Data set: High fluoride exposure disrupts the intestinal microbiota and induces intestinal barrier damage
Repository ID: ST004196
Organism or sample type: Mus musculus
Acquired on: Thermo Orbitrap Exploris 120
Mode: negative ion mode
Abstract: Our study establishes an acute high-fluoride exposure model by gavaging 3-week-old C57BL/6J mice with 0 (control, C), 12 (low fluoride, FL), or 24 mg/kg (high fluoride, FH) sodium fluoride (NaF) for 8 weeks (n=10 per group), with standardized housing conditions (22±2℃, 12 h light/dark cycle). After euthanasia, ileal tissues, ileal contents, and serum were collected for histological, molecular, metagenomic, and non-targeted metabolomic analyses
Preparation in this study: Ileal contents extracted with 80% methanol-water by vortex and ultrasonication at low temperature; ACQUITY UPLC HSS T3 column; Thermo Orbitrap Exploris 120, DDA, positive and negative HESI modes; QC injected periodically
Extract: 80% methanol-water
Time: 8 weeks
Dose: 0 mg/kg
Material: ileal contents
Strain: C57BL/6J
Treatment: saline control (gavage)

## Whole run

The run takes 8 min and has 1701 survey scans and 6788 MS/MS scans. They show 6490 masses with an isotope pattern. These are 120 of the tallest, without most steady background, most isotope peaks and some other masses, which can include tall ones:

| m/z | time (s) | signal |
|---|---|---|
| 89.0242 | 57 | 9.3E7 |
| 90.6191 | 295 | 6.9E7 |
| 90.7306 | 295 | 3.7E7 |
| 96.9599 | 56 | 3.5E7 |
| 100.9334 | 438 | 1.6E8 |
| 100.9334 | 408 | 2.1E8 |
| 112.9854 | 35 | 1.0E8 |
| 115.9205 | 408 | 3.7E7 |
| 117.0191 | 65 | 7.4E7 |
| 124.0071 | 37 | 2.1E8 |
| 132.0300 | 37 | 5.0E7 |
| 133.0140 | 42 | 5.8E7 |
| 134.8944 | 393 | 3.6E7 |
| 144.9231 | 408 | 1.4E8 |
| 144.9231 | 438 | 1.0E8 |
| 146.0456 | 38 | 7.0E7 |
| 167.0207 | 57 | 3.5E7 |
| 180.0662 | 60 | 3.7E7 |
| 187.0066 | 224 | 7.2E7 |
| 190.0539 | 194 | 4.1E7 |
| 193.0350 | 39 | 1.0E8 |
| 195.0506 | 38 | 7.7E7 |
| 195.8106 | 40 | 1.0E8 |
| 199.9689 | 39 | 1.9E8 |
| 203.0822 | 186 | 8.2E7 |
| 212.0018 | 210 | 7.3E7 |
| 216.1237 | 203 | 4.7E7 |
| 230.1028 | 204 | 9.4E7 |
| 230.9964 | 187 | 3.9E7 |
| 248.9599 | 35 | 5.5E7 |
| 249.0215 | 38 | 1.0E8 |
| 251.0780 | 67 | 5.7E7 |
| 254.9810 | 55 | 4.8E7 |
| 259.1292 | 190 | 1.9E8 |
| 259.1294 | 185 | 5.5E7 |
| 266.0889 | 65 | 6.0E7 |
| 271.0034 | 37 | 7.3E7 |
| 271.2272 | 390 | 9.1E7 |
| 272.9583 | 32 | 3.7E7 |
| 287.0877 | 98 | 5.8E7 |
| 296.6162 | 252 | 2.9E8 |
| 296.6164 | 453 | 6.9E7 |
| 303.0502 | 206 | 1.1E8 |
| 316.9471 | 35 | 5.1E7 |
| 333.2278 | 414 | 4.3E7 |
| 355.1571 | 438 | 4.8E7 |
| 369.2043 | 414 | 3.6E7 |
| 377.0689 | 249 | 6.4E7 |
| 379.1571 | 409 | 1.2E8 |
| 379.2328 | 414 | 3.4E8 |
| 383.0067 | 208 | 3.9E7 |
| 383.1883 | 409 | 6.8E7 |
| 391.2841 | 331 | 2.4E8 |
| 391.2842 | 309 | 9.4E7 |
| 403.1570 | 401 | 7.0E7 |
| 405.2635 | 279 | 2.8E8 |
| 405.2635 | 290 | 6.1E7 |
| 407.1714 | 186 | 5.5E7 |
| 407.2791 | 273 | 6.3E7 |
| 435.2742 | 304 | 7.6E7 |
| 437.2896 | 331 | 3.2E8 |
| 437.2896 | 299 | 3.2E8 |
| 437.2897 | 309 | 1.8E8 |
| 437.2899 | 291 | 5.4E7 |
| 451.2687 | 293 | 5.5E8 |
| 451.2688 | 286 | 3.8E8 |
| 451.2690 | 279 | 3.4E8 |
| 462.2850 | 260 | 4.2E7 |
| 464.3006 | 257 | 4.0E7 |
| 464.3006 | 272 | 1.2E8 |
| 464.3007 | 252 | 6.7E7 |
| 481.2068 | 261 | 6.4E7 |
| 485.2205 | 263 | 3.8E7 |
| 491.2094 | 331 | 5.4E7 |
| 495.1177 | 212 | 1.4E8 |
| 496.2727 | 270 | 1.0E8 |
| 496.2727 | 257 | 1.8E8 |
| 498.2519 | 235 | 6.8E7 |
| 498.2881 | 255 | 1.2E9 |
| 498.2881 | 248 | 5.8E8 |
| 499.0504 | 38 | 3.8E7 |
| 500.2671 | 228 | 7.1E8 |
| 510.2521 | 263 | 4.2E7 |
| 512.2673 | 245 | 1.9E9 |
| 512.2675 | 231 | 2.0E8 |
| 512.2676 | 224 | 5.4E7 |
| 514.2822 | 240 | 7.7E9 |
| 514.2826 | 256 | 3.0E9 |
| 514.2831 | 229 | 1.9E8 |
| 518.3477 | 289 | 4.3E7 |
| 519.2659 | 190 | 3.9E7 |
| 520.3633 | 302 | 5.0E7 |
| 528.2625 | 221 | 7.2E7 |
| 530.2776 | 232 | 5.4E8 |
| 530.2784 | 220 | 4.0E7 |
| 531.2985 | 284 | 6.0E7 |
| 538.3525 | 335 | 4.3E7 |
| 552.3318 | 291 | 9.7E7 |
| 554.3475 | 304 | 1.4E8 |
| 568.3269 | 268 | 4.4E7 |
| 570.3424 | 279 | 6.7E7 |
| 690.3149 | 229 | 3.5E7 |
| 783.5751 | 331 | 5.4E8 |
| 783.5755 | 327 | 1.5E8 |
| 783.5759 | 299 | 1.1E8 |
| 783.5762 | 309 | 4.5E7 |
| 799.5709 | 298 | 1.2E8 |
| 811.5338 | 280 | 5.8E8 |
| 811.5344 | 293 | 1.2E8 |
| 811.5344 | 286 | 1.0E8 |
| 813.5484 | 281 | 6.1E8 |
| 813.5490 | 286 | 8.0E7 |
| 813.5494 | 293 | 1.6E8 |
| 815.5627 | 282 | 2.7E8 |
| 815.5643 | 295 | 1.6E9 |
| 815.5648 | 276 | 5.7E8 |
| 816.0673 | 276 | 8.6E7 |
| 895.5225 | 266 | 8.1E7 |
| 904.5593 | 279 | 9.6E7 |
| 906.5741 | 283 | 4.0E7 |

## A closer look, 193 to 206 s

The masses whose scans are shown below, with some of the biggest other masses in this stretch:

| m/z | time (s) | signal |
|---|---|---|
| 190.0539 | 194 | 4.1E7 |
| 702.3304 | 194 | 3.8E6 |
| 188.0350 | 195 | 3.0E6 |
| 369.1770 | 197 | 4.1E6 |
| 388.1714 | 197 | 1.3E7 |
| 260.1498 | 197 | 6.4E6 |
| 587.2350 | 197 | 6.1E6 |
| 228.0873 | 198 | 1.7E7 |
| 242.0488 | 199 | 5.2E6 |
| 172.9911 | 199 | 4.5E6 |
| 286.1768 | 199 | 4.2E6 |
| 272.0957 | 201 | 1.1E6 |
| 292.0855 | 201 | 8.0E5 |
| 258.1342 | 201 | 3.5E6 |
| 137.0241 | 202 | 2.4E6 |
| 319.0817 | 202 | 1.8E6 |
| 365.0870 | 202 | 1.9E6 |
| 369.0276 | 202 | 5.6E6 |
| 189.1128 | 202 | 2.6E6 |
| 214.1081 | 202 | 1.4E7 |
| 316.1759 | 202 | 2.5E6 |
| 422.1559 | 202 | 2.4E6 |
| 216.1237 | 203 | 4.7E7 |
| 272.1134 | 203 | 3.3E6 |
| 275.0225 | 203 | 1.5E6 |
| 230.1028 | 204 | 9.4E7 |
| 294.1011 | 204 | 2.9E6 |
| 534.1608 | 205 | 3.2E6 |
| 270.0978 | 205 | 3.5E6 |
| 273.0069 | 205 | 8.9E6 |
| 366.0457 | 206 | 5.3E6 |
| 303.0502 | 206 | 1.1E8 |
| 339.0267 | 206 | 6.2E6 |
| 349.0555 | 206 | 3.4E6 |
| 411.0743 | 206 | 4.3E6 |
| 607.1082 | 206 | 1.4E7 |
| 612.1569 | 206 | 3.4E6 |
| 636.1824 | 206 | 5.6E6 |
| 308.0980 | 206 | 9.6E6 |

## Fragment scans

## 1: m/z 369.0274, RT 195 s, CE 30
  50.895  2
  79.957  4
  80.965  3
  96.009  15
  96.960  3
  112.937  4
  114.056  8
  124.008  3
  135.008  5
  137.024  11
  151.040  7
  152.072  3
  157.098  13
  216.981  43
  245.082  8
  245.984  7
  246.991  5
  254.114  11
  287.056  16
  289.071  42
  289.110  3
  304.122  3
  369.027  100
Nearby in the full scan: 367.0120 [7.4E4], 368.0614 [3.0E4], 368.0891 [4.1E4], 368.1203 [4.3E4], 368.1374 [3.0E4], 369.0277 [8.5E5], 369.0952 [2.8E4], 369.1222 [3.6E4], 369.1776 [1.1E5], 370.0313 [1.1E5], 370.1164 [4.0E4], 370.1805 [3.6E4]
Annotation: Tentatively Catechin 3'-sulfate, O=S(=O)(O)Oc1cc(C2Oc3cc(O)cc(O)c3CC2O)ccc1O or a related isomer (C15H14O9S, [M-H]-). Estimated probability 0.51. Likely class: Flavonoids. This scan alone may not settle the call.
Fragment ions:
  369.027 = C15H13O9S- precursor
  289.071 = C15H13O6-
  287.056 = C15H11O6-
  246.991 = C8H7O7S-
  245.984 = C8H6O7S-•
  245.082 = C14H13O4-
  216.981 = C7H5O6S-
  151.040 = C8H7O3-
  137.024 = C7H5O3-
  96.960 = HO4S-
  80.965 = HO3S-

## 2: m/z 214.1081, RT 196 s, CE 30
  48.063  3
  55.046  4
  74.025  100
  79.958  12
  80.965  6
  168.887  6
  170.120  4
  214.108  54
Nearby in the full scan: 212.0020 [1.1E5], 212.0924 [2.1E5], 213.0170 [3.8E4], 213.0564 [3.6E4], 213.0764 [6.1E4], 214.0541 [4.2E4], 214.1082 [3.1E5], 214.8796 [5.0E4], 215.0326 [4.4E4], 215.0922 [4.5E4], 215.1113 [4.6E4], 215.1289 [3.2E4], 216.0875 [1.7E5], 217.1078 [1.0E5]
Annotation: C10H16NO4-; most likely C10H17NO4 as [M-H]-. No structure assigned. This scan alone may not settle the call. Estimated probability 0.84.
Fragment ions:
  214.108 = C10H16NO4- precursor
  74.025 = C2H4NO2-

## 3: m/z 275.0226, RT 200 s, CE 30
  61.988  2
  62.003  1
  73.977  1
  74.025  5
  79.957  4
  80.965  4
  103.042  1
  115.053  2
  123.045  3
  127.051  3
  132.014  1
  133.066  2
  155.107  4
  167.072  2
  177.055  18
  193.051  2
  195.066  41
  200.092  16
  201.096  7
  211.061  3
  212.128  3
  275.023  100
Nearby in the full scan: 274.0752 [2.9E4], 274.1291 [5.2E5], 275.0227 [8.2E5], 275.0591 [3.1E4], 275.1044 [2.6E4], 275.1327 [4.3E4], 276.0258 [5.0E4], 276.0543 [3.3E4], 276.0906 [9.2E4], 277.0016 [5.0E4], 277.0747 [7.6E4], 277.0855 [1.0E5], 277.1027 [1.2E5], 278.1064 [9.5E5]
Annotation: C10H11O7S-; most likely C10H12O7S as [M-H]-. No structure assigned. Estimated probability 0.97.
Fragment ions:
  275.023 = C10H11O7S- precursor
  211.061 = C10H11O5-
  195.066 = C10H11O4-
  193.051 = C10H9O4-
  177.055 = C10H9O3-
  133.066 = C9H9O-
  123.045 = C7H7O2-
  80.965 = HO3S-

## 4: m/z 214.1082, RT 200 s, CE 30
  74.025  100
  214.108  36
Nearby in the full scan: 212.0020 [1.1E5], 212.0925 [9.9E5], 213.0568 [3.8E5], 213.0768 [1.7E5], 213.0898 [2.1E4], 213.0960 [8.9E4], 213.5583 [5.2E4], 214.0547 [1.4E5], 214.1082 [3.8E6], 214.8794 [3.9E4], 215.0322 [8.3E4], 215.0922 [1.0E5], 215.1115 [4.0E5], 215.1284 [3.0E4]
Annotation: C10H16NO4-; most likely C10H17NO4 as [M-H]-. No structure assigned. Estimated probability 0.87. Likely class: Carboxylic acids and derivatives.
Fragment ions:
  214.108 = C10H16NO4- precursor
  74.025 = C2H4NO2-

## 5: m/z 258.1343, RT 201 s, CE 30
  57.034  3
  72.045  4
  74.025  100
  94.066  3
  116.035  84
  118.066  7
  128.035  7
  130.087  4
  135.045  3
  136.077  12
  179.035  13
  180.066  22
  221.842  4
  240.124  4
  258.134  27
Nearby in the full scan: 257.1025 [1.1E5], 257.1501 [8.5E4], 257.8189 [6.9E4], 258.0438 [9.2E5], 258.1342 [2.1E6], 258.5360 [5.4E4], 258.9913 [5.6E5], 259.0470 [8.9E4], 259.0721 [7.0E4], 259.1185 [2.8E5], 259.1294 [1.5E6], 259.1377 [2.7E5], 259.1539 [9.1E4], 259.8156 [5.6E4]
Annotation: C12H20NO5-; most likely C12H21NO5 as [M-H]-. No structure assigned. Estimated probability 0.98. Likely class: Carboxylic acids and derivatives.
Fragment ions:
  258.134 = C12H20NO5- precursor
  180.066 = C9H10NO3-
  136.077 = C8H10NO-
  130.087 = C6H12NO2-
  128.035 = C5H6NO3-
  118.066 = C8H8N-
  116.035 = C4H6NO3-
  74.025 = C2H4NO2-

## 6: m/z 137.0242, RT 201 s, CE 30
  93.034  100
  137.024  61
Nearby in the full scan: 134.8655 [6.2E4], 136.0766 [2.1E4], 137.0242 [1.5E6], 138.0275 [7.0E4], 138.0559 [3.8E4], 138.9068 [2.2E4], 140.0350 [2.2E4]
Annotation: Comes out with scan 1, which has this ion among its fragments, so it may be a piece formed before the scan. From this scan alone: C7H5O3-; most likely C7H6O3 as [M-H]-. No structure assigned. Estimated probability 0.99.
Ranked candidates for C7H6O3 [M-H]-:
  Salicylic acid, O=C(O)c1ccccc1O: 0.18
  4-Hydroxybenzoic acid, O=C(O)c1ccc(O)cc1: 0.18
  3-hydroxybenzoic acid, O=C(O)c1cccc(O)c1: 0.05
  something else: 0.59
Fragment ions:
  137.024 = C7H5O3- precursor
  93.034 = C6H5O-

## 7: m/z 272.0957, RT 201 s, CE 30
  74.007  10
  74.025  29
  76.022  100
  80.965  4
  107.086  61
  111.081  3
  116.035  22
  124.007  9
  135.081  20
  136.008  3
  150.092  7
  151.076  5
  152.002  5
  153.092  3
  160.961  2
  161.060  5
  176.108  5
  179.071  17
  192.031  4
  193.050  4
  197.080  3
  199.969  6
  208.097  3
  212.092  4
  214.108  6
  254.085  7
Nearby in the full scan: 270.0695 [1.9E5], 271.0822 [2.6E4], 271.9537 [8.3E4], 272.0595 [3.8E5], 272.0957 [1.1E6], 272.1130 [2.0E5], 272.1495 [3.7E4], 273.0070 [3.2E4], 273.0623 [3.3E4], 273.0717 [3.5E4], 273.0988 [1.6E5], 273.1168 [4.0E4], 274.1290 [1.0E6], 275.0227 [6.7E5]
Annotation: Ion formula probably C12H18NO4S-. Estimated probability 0.61.
Fragment ions:
  254.085 = C12H16NO3S-
  214.108 = C10H16NO4-
  212.092 = C10H14NO4-
  179.071 = C10H11O3-
  176.108 = C11H14NO-
  161.060 = C10H9O2-
  152.002 = C3H6NO4S-
  151.076 = C9H11O2-
  150.092 = C9H12NO-
  135.081 = C9H11O-
  124.007 = C2H6NO3S-
  116.035 = C4H6NO3-
  107.086 = C8H11-
  76.022 = C2H6NS-
  74.025 = C2H4NO2-
  74.007 = C2H4NS-

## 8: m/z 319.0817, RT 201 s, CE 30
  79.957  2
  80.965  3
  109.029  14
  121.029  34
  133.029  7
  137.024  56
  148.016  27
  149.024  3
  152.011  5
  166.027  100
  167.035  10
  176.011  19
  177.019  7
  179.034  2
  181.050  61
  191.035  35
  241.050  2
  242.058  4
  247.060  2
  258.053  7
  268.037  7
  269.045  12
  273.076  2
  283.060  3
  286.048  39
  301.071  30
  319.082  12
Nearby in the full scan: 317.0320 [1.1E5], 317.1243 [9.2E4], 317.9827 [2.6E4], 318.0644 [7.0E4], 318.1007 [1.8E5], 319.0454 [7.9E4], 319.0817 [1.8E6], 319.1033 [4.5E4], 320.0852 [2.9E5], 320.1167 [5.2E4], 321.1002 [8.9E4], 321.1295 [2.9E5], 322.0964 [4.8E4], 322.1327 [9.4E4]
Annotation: Ion formula C16H15O7-; adduct and structure open. Estimated probability 1.00.
Fragment ions:
  319.082 = C16H15O7- precursor
  301.071 = C16H13O6-
  286.048 = C15H10O6-•
  269.045 = C15H9O5-
  191.035 = C10H7O4-
  181.050 = C9H9O4-
  177.019 = C9H5O4-
  167.035 = C8H7O4-
  166.027 = C8H6O4-•
  137.024 = C7H5O3-
  133.029 = C8H5O2-
  121.029 = C7H5O2-
  109.029 = C6H5O2-

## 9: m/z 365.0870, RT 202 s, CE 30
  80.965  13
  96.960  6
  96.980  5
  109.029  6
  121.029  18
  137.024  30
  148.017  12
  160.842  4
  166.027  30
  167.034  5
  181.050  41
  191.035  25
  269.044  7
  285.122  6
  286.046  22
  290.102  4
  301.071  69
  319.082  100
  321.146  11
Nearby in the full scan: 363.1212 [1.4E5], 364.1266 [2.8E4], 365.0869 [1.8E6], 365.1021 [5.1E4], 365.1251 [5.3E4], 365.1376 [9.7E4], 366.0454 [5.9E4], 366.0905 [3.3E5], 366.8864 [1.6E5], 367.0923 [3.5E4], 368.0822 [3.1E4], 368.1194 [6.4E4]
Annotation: Ion formula C17H17O9-; adduct and structure open. Estimated probability 0.99.
Fragment ions:
  319.082 = C16H15O7-
  301.071 = C16H13O6-
  269.044 = C15H9O5-
  191.035 = C10H7O4-
  181.050 = C9H9O4-
  167.034 = C8H7O4-
  166.027 = C8H6O4-•
  137.024 = C7H5O3-
  121.029 = C7H5O2-
  109.029 = C6H5O2-

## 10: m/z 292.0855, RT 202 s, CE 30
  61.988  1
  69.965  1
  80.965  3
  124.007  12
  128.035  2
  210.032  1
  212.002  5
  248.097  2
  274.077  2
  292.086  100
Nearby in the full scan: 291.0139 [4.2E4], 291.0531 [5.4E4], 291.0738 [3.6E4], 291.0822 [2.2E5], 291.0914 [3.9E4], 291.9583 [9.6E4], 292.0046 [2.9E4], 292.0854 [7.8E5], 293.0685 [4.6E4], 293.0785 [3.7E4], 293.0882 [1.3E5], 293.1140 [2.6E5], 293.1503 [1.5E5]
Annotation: Ion formula probably C11H18NO6S-. Estimated probability 0.74.
Fragment ions:
  292.086 = C11H18NO6S- precursor
  212.002 = C8H6NO4S-
  128.035 = C5H6NO3-
  124.007 = C2H6NO3S-
  80.965 = HO3S-

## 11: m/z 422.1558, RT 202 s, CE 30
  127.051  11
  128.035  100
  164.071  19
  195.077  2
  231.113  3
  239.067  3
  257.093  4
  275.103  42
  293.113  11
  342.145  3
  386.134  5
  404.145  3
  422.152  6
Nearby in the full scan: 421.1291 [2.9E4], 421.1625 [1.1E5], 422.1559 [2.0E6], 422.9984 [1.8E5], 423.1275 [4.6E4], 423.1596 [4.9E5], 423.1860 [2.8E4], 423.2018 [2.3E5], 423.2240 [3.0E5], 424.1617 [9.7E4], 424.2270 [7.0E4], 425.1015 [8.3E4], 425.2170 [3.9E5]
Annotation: C19H24N3O8-; most likely C19H25N3O8 as [M-H]-. No structure assigned. Estimated probability 1.00. Likely class: Carboxylic acids and derivatives.
Ranked candidates for C19H25N3O8 [M-H]-:
  Glu-Glu-Phe, NC(CCC(=O)O)C(=O)NC(CCC(=O)O)C(=O)NC(Cc1ccccc1)C(=O)O: 0.23
  NC(CCC(=O)NC(CCC(=O)O)C(=O)NC(Cc1ccccc1)C(=O)O)C(=O)O (in silico): 0.06
  something else: 0.71
Fragment ions:
  422.152 = C19H24N3O8- precursor
  386.134 = C19H20N3O6-
  293.113 = C14H17N2O5-
  275.103 = C14H15N2O4-
  257.093 = C14H13N2O3-
  164.071 = C9H10NO2-
  128.035 = C5H6NO3-
  127.051 = C5H7N2O2-

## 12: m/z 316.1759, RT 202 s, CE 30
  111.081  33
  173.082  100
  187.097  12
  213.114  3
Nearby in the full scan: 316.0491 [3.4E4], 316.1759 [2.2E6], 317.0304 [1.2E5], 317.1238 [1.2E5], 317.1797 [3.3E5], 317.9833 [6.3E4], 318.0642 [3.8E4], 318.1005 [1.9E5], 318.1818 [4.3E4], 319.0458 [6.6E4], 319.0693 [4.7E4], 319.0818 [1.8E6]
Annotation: C15H26NO6-; most likely C15H27NO6 as [M-H]-. No structure assigned. Estimated probability 0.98.
Fragment ions:
  187.097 = C9H15O4-
  173.082 = C8H13O4-
  111.081 = C7H11O-

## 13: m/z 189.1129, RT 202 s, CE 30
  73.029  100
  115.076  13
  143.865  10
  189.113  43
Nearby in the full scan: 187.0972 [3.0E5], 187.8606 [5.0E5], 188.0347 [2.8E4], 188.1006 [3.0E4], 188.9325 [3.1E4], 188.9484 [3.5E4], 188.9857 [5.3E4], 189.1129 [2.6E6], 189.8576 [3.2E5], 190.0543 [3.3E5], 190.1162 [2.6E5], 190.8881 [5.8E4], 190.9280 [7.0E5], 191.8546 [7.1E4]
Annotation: Ion formula C9H17O4-; adduct and structure open. Estimated probability 1.00.
Fragment ions:
  189.113 = C9H17O4- precursor
  115.076 = C6H11O2-
  73.029 = C3H5O2-

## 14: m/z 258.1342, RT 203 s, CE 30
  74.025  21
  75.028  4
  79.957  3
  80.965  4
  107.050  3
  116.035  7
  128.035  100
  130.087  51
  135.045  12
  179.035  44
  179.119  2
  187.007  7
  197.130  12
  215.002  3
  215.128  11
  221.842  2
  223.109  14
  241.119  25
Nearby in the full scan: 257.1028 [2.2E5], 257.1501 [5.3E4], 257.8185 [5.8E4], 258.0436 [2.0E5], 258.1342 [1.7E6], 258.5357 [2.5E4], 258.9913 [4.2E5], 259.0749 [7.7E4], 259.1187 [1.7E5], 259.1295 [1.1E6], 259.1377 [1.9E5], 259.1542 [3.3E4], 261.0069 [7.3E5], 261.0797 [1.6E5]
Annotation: C12H20NO5-; most likely C12H21NO5 as [M-H]-. No structure assigned. Estimated probability 0.97. Likely class: Carboxylic acids and derivatives.
Ranked candidates for C12H21NO5 [M-H]-:
  Glu-C7:0, CCCCCCC(=O)NC(CCC(=O)O)C(=O)O (in silico): 0.12
  something else: 0.88
Fragment ions:
  215.128 = C11H19O4-
  135.045 = C8H7O2-
  130.087 = C6H12NO2-
  128.035 = C5H6NO3-
  116.035 = C4H6NO3-
  74.025 = C2H4NO2-

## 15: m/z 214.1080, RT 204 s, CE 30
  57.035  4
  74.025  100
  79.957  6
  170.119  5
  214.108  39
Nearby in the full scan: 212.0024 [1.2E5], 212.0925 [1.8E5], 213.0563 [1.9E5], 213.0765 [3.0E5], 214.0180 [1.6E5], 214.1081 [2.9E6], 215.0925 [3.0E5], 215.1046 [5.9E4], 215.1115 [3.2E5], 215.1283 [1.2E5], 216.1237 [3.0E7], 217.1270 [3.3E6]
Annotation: C10H16NO4-; most likely C10H17NO4 as [M-H]-. No structure assigned. Estimated probability 0.99. Likely class: Carboxylic acids and derivatives.
Fragment ions:
  214.108 = C10H16NO4- precursor
  170.119 = C9H16NO2-
  74.025 = C2H4NO2-
  57.035 = C3H5O-

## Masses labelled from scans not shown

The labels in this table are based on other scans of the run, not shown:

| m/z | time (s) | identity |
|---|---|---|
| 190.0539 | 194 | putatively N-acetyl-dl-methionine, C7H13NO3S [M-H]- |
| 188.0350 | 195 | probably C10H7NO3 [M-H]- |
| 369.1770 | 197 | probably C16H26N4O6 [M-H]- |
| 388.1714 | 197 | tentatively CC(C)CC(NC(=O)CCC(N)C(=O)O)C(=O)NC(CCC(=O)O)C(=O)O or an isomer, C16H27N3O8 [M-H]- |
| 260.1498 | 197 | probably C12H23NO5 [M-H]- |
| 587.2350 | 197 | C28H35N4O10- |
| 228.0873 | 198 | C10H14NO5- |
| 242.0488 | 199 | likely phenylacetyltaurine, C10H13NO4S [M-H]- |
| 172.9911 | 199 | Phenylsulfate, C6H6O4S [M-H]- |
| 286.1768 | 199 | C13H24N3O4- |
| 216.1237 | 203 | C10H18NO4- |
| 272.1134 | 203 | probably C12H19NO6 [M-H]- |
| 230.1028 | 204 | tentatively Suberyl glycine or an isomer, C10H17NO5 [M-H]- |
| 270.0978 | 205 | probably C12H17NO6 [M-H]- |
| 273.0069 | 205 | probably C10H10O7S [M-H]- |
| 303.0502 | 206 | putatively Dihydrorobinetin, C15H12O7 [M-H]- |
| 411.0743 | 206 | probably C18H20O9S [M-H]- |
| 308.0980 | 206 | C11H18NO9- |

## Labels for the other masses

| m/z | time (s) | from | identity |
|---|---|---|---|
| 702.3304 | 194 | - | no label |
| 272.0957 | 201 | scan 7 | tentatively C12H18NO4S- |
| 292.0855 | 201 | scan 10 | tentatively C11H18NO6S- |
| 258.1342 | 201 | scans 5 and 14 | probably C12H21NO5 [M-H]- |
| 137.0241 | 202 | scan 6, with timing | C7H5O3-, probably an in-source fragment of the molecule that gives 369.0276 (tentatively Catechin 3'-sulfate or an isomer) |
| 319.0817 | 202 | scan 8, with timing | C16H15O7-, probably an in-source fragment of the molecule that gives 365.0870 (C17H17O9-) |
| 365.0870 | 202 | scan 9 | C17H17O9- |
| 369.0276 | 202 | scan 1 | tentatively Catechin 3'-sulfate or an isomer, C15H14O9S [M-H]- |
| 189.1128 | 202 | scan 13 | C9H17O4- |
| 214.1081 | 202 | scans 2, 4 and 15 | probably C10H17NO4 [M-H]- |
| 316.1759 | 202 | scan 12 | probably C15H27NO6 [M-H]- |
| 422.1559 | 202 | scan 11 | probably C19H25N3O8 [M-H]- |
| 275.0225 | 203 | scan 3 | probably C10H12O7S [M-H]- |
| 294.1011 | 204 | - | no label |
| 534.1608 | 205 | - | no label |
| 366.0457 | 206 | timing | probably [M+NO3]- of the molecule that gives 303.0502 (putatively Dihydrorobinetin) |
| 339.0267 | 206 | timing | probably [M+Cl]- of the molecule that gives 303.0502 (putatively Dihydrorobinetin) |
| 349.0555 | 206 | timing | probably [M+HCOO]- of the molecule that gives 303.0502 (putatively Dihydrorobinetin) |
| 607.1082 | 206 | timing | probably [2M-H]- of the molecule that gives 303.0502 (putatively Dihydrorobinetin) |
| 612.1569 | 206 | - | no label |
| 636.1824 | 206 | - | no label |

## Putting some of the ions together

- At 202 s, 2 masses probably come from one molecule, tentatively Catechin 3'-sulfate or an isomer (C15H14O9S): 369.0276 [M-H]- and 137.0241 fragment.
- At 206 s, 5 masses probably come from one molecule, putatively Dihydrorobinetin (C15H12O7): 303.0502 [M-H]-, 349.0555 [M+HCOO]-, 339.0267 [M+Cl]-, 366.0457 [M+NO3]- and 607.1082 [2M-H]-.